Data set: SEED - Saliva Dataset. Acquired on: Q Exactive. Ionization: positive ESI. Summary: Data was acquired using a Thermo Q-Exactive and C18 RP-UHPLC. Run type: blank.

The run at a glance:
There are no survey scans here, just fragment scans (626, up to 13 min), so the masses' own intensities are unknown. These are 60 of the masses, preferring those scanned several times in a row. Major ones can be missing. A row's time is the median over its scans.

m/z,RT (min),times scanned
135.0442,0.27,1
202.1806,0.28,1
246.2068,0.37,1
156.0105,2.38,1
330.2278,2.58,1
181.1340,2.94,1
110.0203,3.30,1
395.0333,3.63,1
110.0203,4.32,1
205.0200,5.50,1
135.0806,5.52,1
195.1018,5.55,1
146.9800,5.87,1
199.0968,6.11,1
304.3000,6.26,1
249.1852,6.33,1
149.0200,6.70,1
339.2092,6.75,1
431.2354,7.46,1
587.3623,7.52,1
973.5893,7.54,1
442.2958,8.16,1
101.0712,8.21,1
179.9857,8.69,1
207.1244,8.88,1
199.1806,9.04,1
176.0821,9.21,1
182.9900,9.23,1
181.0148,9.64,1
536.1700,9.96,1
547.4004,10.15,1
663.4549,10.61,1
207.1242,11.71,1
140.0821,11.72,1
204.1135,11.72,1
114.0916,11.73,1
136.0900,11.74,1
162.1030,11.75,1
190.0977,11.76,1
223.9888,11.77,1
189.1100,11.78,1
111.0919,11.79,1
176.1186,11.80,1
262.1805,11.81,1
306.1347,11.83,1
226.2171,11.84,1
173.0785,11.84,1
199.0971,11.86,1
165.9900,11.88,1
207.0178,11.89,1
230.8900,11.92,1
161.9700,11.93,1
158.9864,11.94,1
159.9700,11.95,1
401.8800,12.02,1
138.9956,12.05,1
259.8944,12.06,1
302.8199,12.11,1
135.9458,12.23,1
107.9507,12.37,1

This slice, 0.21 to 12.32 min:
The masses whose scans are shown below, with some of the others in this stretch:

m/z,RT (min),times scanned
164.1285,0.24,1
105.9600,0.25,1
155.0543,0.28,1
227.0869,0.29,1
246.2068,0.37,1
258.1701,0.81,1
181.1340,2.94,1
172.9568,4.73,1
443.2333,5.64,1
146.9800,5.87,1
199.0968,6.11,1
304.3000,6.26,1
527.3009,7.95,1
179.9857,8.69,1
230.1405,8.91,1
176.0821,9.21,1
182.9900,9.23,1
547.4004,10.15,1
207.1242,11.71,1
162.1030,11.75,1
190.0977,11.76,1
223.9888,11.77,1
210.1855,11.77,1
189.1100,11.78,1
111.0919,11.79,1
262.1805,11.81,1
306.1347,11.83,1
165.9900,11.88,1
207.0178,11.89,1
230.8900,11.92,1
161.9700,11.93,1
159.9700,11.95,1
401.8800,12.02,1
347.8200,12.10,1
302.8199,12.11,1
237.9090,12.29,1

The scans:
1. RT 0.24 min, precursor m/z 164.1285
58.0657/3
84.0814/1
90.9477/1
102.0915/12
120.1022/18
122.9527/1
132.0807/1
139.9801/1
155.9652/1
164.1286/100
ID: Likely tris(2-hydroxyethyl)-methylazanium, C[N+](CCO)(CCO)CCO (C7H18NO3, [M]+).
Structure candidates for C7H18NO3 [M]+, most likely first:
- tris(2-hydroxyethyl)-methylazanium, C[N+](CCO)(CCO)CCO 0.72
- none of these 0.28

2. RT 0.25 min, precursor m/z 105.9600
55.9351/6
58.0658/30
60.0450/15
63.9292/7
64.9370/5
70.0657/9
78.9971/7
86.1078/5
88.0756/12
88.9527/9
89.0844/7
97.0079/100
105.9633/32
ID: No confident match or formula.

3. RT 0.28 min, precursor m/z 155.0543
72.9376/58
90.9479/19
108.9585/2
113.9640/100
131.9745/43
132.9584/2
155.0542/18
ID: Reads as inorganic or metal-containing ion.

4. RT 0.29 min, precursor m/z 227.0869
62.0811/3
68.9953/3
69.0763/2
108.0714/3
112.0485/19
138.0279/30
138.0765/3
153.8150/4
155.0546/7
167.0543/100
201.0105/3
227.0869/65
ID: Reads as siloxane background ion.

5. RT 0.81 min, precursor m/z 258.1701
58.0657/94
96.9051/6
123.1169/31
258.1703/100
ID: Best ion formula, uncertain: C13H24NO4+.
Structure candidates for C13H23NO4 [M+H]+, most likely first:
- 4-oxo-4-(2,2,6,6-tetramethylpiperidin-4-yl)oxybutanoic acid, CC1(C)CC(OC(=O)CCC(=O)O)CC(C)(C)N1 0.28
- COC(=O)CC(=O)OC1CC(C)(C)NC(C)(C)C1 0.05
- C=CCN(C(=O)OC(C)(C)C)C(=O)OC(C)(C)C 0.04
- none of these 0.63

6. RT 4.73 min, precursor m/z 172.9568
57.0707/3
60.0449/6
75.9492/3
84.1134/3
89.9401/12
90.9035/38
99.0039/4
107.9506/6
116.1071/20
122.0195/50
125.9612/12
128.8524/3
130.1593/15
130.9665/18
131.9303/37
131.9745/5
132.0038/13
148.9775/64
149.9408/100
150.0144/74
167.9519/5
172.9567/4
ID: Reads as inorganic or metal-containing ion.

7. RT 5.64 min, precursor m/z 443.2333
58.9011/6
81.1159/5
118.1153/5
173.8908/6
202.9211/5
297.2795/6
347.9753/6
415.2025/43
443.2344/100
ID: Neutral losses: C2H4 to 415.2025. Best ion formula, uncertain: C28H31N2O3+.

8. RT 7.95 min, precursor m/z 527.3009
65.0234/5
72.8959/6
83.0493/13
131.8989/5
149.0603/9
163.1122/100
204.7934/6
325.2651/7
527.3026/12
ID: Ranked ion formulas (unconfirmed): C31H43O7+ 0.41.

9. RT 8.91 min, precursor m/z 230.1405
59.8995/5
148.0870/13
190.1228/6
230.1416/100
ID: C12H16N5+; most likely C12H15N5 as [M+H]+. No structure assigned. A better scan would help confirm this.
Structure candidates for C12H15N5 [M+H]+, most likely first:
- Cc1cc(Nc2cc(C)nc(C)n2)nc(C)n1 0.29
- none of these 0.71

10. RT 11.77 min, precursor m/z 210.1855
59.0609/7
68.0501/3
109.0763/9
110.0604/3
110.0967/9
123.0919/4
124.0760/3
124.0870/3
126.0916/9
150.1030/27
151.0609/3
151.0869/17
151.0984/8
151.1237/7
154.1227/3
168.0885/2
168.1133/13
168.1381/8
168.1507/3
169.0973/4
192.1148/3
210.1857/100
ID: Neutral losses: C3H6 to 168.1381, C4H8 to 154.1227. Best ion formula, uncertain: C13H24NO+. A better scan would help confirm this.

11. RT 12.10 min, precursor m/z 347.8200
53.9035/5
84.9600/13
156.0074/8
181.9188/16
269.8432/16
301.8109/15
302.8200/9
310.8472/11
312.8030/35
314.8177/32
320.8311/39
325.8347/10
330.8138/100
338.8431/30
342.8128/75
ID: Reads as inorganic or metal-containing ion.

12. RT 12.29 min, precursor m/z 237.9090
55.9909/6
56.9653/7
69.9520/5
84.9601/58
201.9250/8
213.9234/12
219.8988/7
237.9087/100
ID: Reads as inorganic or metal-containing ion.

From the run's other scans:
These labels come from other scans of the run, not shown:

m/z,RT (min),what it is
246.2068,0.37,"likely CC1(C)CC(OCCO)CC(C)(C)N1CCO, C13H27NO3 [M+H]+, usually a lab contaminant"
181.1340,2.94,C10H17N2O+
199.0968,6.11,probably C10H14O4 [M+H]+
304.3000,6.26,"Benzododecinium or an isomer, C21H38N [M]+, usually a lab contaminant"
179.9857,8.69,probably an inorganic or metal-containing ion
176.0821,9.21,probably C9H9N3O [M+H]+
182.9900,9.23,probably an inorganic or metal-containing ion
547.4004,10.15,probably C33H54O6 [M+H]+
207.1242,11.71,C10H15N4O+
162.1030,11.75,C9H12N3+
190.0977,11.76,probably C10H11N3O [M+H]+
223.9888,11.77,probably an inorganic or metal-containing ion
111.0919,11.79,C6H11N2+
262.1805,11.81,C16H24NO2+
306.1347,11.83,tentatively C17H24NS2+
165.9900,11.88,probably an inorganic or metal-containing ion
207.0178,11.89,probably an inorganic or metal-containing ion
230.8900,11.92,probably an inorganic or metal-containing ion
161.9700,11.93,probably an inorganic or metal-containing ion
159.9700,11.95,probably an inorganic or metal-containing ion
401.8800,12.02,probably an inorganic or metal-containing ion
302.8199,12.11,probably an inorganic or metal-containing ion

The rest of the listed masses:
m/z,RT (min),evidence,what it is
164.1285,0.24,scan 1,"likely tris(2-hydroxyethyl)-methylazanium, C7H18NO3 [M]+, usually a lab contaminant"
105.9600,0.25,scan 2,unknown
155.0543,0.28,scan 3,probably an inorganic or metal-containing ion
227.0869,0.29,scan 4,probably a siloxane background ion
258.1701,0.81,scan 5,tentatively C13H24NO4+
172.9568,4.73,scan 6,probably an inorganic or metal-containing ion
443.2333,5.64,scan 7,tentatively C28H31N2O3+
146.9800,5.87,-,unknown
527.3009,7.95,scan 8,unknown
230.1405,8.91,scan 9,probably C12H15N5 [M+H]+
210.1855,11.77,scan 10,tentatively C13H24NO+
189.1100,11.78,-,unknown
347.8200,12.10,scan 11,probably an inorganic or metal-containing ion
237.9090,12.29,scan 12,probably an inorganic or metal-containing ion